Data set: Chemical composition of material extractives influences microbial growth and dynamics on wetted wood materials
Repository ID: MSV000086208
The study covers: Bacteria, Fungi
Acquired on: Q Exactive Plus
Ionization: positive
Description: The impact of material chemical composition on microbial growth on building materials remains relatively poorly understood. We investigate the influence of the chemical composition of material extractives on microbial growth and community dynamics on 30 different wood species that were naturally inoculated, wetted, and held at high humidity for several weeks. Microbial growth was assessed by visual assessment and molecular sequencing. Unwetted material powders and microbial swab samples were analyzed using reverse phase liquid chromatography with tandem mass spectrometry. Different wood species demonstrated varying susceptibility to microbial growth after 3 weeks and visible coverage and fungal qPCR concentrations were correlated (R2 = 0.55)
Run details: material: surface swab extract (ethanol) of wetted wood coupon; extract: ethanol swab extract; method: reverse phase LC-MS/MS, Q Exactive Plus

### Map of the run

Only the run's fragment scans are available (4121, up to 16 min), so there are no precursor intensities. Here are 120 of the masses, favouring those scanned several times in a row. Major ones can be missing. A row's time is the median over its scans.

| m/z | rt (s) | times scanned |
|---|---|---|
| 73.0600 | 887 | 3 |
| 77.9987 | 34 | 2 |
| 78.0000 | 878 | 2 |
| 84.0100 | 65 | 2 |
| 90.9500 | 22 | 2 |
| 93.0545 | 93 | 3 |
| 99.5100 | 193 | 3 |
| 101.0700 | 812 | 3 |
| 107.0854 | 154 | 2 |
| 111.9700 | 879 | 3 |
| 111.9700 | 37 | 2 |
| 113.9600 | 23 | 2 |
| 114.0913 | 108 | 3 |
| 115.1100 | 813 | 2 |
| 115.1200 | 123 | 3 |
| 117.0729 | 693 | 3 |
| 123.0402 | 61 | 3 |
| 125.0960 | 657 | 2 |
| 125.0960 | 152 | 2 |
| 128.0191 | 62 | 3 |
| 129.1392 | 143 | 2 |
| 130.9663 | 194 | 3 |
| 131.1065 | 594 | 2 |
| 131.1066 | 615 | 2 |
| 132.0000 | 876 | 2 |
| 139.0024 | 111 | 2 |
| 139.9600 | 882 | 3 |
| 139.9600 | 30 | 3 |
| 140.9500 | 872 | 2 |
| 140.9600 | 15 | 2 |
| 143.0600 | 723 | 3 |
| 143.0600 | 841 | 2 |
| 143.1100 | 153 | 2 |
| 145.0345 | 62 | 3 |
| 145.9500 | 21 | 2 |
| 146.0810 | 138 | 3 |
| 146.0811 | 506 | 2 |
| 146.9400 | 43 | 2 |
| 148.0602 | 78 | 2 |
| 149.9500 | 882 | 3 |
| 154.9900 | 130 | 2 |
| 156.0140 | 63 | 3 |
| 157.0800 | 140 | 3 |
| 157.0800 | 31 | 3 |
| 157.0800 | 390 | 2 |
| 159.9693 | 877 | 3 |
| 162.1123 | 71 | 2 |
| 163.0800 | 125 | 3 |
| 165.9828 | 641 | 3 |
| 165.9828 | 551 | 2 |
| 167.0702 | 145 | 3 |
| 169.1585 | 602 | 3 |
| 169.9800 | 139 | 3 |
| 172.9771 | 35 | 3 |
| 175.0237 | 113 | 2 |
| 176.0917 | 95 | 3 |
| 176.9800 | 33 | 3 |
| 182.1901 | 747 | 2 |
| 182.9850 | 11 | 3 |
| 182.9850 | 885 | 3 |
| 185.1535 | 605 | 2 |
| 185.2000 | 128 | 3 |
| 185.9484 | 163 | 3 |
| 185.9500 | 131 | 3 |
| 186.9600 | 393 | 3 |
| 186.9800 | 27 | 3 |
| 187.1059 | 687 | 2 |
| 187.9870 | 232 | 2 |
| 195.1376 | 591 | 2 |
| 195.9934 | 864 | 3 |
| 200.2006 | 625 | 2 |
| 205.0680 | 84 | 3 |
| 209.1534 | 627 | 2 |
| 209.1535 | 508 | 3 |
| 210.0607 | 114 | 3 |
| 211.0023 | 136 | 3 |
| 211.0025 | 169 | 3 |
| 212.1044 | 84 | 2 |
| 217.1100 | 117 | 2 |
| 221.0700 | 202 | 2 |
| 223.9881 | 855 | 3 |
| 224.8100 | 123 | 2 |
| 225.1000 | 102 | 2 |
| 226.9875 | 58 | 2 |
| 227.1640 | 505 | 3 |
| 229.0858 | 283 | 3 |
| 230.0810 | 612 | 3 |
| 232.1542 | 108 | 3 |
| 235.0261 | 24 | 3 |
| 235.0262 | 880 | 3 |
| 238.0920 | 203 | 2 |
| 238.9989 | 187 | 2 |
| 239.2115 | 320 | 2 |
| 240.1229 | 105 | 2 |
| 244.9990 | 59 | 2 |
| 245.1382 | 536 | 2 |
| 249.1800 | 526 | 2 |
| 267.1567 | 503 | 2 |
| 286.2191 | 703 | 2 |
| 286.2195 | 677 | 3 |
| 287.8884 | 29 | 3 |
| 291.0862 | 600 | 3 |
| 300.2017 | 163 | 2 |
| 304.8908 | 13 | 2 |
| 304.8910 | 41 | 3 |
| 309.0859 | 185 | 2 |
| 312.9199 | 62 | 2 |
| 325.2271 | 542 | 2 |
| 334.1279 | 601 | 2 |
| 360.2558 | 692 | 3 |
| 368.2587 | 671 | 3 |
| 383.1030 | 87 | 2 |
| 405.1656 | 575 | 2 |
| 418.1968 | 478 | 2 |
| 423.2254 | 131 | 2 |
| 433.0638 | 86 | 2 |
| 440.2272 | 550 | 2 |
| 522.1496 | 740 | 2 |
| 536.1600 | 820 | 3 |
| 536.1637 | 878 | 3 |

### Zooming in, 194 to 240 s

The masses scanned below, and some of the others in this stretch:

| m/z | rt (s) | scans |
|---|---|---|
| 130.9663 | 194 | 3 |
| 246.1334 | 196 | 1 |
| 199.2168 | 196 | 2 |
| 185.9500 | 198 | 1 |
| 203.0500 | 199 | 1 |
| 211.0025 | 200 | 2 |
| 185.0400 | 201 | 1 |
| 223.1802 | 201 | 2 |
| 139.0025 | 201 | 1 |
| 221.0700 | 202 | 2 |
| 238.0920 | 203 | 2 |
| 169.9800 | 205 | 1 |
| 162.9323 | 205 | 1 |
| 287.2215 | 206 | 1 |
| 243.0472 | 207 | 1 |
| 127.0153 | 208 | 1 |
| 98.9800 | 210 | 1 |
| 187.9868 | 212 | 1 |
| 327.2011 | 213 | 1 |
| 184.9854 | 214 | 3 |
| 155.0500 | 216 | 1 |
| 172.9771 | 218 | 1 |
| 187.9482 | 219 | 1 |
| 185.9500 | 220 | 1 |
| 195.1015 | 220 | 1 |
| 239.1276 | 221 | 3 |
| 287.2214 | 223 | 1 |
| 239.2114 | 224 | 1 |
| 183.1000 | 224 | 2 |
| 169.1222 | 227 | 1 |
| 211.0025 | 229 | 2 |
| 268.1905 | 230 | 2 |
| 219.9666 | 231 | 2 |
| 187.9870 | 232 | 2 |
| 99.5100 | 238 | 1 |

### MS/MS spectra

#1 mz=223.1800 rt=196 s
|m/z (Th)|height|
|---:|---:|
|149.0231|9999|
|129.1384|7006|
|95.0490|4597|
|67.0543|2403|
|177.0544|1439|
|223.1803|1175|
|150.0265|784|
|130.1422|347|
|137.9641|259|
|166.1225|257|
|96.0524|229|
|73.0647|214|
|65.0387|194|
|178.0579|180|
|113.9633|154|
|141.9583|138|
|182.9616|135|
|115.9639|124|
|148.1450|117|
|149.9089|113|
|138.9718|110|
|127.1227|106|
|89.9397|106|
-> C13H23N2O+; most likely C13H22N2O as [M+H]+. No structure assigned. This scan alone may not settle the call. Confidence 0.92.
Assigned peaks: 223.1803: precursor | 129.1384: C7H17N2+ | 95.0490: C6H7O+ | 67.0543: C5H7+
Structure candidates for C13H22N2O [M+H]+, most likely first: Nigragillin, CC=CC=CC(=O)N1CC(C)N(C)CC1C (0.25) | 1-(2,4,6-trimethylpiperazin-1-yl)hexa-2,4-dien-1-one, CC=CC=CC(=O)N1C(C)CN(C)CC1C (0.09) | none of these (0.66)

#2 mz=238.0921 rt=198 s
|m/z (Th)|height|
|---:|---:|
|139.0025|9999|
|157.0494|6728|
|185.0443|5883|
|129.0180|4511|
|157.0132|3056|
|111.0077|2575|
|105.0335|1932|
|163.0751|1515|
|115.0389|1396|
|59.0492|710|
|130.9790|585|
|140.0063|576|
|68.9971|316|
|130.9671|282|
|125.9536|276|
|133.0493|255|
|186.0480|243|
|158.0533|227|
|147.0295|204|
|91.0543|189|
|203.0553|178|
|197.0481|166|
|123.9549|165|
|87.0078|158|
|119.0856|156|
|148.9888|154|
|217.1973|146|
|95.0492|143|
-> C8H16NO7+; most likely C8H12O7 as [M+NH4]+. No structure assigned. Confidence 0.96.
Assigned peaks: 185.0443: C8H9O5+ | 157.0494: C7H9O4+ | 157.0132: C6H5O5+ | 129.0180: C5H5O4+ | 115.0389: C5H7O3+ | 111.0077: C5H3O3+ | 105.0335: C7H5O+ | 59.0492: C3H7O+
Structure candidates for C8H12O7 [M+NH4]+, most likely first: 2-(2-ethoxy-2-oxoethyl)-2-hydroxybutanedioic acid, CCOC(=O)CC(O)(CC(=O)O)C(=O)O (0.24) | 3-ethoxycarbonyl-3-hydroxypentanedioic acid, CCOC(=O)C(O)(CC(=O)O)CC(=O)O (0.06) | none of these (0.70)

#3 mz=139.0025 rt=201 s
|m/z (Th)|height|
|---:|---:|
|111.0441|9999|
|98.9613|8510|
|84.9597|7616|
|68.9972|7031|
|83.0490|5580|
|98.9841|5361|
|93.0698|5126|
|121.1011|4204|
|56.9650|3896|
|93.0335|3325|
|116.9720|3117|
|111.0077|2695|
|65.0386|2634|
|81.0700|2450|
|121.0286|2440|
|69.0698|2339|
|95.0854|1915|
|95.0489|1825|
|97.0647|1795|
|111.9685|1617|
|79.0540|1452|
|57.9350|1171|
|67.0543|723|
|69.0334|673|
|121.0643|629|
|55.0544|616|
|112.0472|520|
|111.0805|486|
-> Ion formula probably C6H3O4+. May be an in-source fragment. Much of the strong signal is not assigned to this ion.

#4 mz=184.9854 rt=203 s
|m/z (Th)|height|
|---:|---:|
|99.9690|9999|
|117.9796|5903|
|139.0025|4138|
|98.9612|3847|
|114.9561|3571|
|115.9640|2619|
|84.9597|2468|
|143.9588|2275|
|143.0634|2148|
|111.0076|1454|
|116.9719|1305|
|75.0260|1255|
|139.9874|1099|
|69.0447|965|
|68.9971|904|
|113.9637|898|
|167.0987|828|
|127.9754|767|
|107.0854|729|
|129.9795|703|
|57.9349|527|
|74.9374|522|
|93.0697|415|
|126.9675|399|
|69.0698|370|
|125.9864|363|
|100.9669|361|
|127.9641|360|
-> Reads as inorganic or metal-containing ion. Confidence 0.80.

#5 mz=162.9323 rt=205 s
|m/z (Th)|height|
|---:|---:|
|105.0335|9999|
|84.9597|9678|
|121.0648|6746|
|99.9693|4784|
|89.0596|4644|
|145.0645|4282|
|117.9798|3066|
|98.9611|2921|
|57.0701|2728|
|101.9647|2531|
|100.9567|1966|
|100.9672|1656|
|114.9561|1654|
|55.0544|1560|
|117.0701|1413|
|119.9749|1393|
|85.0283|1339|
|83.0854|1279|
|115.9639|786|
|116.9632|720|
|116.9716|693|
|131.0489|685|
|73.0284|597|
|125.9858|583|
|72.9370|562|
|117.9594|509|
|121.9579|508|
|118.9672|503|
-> No annotation.

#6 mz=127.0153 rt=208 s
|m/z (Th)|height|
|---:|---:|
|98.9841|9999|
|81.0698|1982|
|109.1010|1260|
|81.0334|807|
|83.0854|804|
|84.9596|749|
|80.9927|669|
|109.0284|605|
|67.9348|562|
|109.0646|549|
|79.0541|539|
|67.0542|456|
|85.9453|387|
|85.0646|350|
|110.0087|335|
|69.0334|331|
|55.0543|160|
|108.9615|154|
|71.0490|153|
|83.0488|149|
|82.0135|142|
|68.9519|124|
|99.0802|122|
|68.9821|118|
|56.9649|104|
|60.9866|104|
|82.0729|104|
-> [M+H]+ of C2H7O4P, probably Ethyl dihydrogen phosphate, CCOP(=O)(O)O. Confidence 0.73.
Assigned peaks: 98.9841: H4O4P+
Structure candidates for C2H7O4P [M+H]+, most likely first: Ethyl dihydrogen phosphate, CCOP(=O)(O)O (0.73) | none of these (0.27)

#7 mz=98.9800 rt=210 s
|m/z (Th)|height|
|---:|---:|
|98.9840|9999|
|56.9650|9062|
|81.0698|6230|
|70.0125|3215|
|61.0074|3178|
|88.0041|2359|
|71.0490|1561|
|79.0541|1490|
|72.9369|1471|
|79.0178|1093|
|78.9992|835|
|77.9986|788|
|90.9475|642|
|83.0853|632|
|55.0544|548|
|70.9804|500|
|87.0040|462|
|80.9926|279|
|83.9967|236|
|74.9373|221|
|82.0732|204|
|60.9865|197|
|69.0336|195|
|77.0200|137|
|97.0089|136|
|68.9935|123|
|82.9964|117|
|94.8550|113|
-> Unassigned.

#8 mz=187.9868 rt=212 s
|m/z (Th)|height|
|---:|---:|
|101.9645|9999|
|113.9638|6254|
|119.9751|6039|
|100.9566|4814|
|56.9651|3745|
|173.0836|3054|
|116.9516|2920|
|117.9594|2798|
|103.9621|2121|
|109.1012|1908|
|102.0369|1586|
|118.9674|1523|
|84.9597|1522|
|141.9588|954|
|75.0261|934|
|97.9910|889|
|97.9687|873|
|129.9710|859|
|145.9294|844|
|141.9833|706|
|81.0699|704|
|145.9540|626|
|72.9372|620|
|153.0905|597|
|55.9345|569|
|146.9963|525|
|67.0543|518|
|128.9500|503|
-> Reads as inorganic or metal-containing ion. Confidence 0.80.

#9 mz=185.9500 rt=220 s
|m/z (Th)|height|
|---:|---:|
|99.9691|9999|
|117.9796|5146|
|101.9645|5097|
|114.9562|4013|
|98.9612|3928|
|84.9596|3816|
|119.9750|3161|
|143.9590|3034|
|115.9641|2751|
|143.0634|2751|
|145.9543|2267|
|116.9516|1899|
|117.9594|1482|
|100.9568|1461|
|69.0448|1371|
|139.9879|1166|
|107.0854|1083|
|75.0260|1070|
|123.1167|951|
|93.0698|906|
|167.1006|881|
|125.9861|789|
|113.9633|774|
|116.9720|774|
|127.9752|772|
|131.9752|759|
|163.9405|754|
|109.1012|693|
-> Reads as inorganic or metal-containing ion. Confidence 0.80.

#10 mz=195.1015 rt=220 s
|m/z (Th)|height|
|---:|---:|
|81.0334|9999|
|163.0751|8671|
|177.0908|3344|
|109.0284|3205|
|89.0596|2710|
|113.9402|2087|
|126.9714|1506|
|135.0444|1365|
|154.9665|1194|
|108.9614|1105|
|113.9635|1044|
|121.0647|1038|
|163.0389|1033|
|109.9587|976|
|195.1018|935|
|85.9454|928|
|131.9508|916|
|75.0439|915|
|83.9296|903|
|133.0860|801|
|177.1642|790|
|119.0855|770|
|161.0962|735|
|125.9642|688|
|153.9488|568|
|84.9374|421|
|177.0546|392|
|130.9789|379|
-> C11H15O3+; most likely C11H14O3 as [M+H]+. No structure assigned. Confidence 0.91.
Assigned peaks: 195.1018: precursor | 177.0908: C11H13O2+ | 163.0751: C10H11O2+ | 135.0444: C8H7O2+ | 121.0647: C8H9O+ | 119.0855: C9H11+ | 109.0284: C6H5O2+ | 81.0334: C5H5O+ | 75.0439: C3H7O2+

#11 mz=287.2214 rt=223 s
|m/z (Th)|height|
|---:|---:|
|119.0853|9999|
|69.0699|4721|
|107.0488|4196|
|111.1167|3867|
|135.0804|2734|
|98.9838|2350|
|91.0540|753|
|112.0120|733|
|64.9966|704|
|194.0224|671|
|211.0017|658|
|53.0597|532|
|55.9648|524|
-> Likely 2,2,4-Trimethyl-1,3-pentadienol diisobutyrate, CC(C)C(=O)OCC(C)(C)C(OC(=O)C(C)C)C(C)C or a close isomer (C16H30O4, [M+H]+). Confidence 0.71.
Assigned peaks: 135.0804: C9H11O+ | 119.0853: C9H11+ | 111.1167: C8H15+ | 107.0488: C7H7O+ | 91.0540: C7H7+ | 69.0699: C5H9+
Structure candidates for C16H30O4 [M+H]+, most likely first: 2,2,4-Trimethyl-1,3-pentadienol diisobutyrate, CC(C)C(=O)OCC(C)(C)C(OC(=O)C(C)C)C(C)C (0.40) | none of these (0.60)

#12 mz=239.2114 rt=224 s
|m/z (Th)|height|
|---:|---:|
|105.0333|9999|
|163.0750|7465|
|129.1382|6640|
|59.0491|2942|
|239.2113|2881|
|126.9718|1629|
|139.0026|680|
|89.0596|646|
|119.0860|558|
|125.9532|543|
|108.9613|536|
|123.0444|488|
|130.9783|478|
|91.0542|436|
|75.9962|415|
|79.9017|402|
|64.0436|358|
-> By mass alone: 129.1382 C7H17N2+, 59.0491 C3H7O+.

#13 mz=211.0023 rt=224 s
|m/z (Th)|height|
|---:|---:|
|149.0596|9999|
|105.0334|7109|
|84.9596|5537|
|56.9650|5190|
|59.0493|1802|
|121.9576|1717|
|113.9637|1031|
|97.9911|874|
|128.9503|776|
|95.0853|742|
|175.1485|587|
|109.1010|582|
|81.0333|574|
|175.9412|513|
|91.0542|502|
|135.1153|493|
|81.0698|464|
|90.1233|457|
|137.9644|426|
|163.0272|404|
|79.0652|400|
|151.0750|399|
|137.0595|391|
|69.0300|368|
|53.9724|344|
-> Ion formula probably C10H4NaO4+. This ion alone may not settle the call. Much of the strong signal is not assigned to this ion.

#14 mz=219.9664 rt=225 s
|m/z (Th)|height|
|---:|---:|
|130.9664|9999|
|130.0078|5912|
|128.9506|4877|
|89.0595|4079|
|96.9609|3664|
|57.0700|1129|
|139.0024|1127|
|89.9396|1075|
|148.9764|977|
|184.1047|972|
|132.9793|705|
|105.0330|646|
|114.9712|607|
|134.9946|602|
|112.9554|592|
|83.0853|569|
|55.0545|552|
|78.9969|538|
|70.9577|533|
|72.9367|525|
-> Likely iron adduct ion: FeC5H8O6+. Confidence 0.50.

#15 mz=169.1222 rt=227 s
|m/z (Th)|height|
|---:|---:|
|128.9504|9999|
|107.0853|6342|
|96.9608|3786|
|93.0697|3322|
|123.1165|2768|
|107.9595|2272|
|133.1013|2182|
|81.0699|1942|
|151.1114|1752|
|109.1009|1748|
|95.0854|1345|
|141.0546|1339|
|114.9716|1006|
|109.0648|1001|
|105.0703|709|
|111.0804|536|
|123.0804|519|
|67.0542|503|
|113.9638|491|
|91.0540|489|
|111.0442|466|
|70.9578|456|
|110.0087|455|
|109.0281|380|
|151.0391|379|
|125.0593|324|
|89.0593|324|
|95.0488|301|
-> C10H17O2+; most likely C10H16O2 as [M+H]+. No structure assigned. Confidence 0.94.
Assigned peaks: 151.1114: C10H15O+ | 133.1013: C10H13+ | 123.1165: C9H15+ | 123.0804: C8H11O+ | 111.0804: C7H11O+ | 111.0442: C6H7O2+ | 109.1009: C8H13+ | 109.0648: C7H9O+ | 107.0853: C8H11+ | 105.0703: C8H9+ | 95.0854: C7H11+ | 93.0697: C7H9+ | 91.0540: C7H7+ | 81.0699: C6H9+ | 67.0542: C5H7+

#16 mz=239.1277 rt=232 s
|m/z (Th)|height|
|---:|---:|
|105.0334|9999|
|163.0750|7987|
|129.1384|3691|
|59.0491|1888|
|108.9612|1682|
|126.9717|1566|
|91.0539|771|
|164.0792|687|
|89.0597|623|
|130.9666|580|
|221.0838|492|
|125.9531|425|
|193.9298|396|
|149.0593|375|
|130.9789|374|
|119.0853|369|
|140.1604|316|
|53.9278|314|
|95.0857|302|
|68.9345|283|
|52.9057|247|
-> C13H19O4+; most likely C13H18O4 as [M+H]+. No structure assigned. Confidence 0.94.
Assigned peaks: 163.0750: C10H11O2+ | 105.0334: C7H5O+ | 91.0539: C7H7+ | 89.0597: C4H9O2+ | 59.0491: C3H7O+
Structure candidates for C13H18O4 [M+H]+, most likely first: 2-[2-(2-methoxyethoxy)ethoxy]-1-phenylethanone, COCCOCCOCC(=O)c1ccccc1 (0.14) | 1-(2-hydroxypropoxy)propan-2-yl benzoate, CC(O)COCC(C)OC(=O)c1ccccc1 (0.09) | none of these (0.77)

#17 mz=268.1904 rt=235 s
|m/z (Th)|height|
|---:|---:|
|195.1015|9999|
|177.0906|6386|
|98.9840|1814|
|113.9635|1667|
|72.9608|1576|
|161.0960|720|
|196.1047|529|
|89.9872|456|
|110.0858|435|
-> The ion is C15H26NO3+. This scan alone may not settle the call. Much of the strong signal is not assigned to this ion.

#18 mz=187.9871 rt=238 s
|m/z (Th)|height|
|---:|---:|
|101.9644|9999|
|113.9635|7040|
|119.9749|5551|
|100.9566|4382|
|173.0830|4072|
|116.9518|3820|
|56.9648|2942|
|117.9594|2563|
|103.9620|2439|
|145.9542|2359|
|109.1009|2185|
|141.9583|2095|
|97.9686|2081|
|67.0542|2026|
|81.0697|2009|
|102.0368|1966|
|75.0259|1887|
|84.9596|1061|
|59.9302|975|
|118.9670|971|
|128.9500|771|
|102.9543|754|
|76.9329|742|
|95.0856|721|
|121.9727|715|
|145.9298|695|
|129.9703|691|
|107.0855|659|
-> Reads as inorganic or metal-containing ion. Confidence 0.80.

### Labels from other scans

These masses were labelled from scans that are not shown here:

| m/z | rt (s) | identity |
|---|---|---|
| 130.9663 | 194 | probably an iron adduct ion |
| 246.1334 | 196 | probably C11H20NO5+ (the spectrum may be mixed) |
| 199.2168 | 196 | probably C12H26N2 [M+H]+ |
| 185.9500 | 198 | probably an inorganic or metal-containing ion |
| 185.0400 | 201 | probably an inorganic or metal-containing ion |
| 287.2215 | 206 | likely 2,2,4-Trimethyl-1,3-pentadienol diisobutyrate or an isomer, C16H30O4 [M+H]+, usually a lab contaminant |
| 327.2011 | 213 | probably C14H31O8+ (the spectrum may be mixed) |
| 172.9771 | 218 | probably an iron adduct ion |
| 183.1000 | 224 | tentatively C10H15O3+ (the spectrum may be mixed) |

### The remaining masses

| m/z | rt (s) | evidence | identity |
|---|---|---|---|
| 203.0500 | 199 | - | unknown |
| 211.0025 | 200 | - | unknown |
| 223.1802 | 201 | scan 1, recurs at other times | probably C13H22N2O [M+H]+ (perhaps background, or a peak's tail) |
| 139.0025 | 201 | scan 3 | tentatively C6H3O4+ (the spectrum may be mixed) |
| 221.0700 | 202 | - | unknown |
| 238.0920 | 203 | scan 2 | probably C8H12O7 [M+NH4]+ |
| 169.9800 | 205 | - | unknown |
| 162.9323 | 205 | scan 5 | unknown |
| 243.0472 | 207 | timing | probably [M+Na]+ of the molecule that gives 238.0920 (C8H12O7) |
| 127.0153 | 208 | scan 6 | likely Ethyl dihydrogen phosphate, C2H7O4P [M+H]+ |
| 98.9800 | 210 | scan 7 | unknown |
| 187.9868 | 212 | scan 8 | probably an inorganic or metal-containing ion |
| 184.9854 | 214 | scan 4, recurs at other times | probably an inorganic or metal-containing ion (perhaps background, or a peak's tail) |
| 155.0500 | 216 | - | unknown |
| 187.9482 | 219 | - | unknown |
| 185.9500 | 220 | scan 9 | probably an inorganic or metal-containing ion |
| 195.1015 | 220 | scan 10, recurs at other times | probably C11H14O3 [M+H]+ (perhaps background, or a peak's tail) |
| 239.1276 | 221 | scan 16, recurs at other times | probably C13H18O4 [M+H]+ (perhaps background, or a peak's tail) |
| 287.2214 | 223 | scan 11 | likely 2,2,4-Trimethyl-1,3-pentadienol diisobutyrate or an isomer, C16H30O4 [M+H]+, usually a lab contaminant |
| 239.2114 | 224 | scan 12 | unknown |
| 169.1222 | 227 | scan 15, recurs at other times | probably C10H16O2 [M+H]+ (perhaps background, or a peak's tail) |
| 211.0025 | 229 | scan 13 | tentatively C10H4NaO4+ (the spectrum may be mixed) |
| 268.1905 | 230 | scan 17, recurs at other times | probably C15H26NO3+ (the spectrum may be mixed) (perhaps background, or a peak's tail) |
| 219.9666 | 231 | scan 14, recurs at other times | probably an iron adduct ion (perhaps background, or a peak's tail) |
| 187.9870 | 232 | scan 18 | probably an inorganic or metal-containing ion |
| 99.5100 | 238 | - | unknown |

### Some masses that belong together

- At 203 s, 2 masses probably come from one molecule, C8H12O7: 238.0920 [M+NH4]+ and 243.0472 [M+Na]+.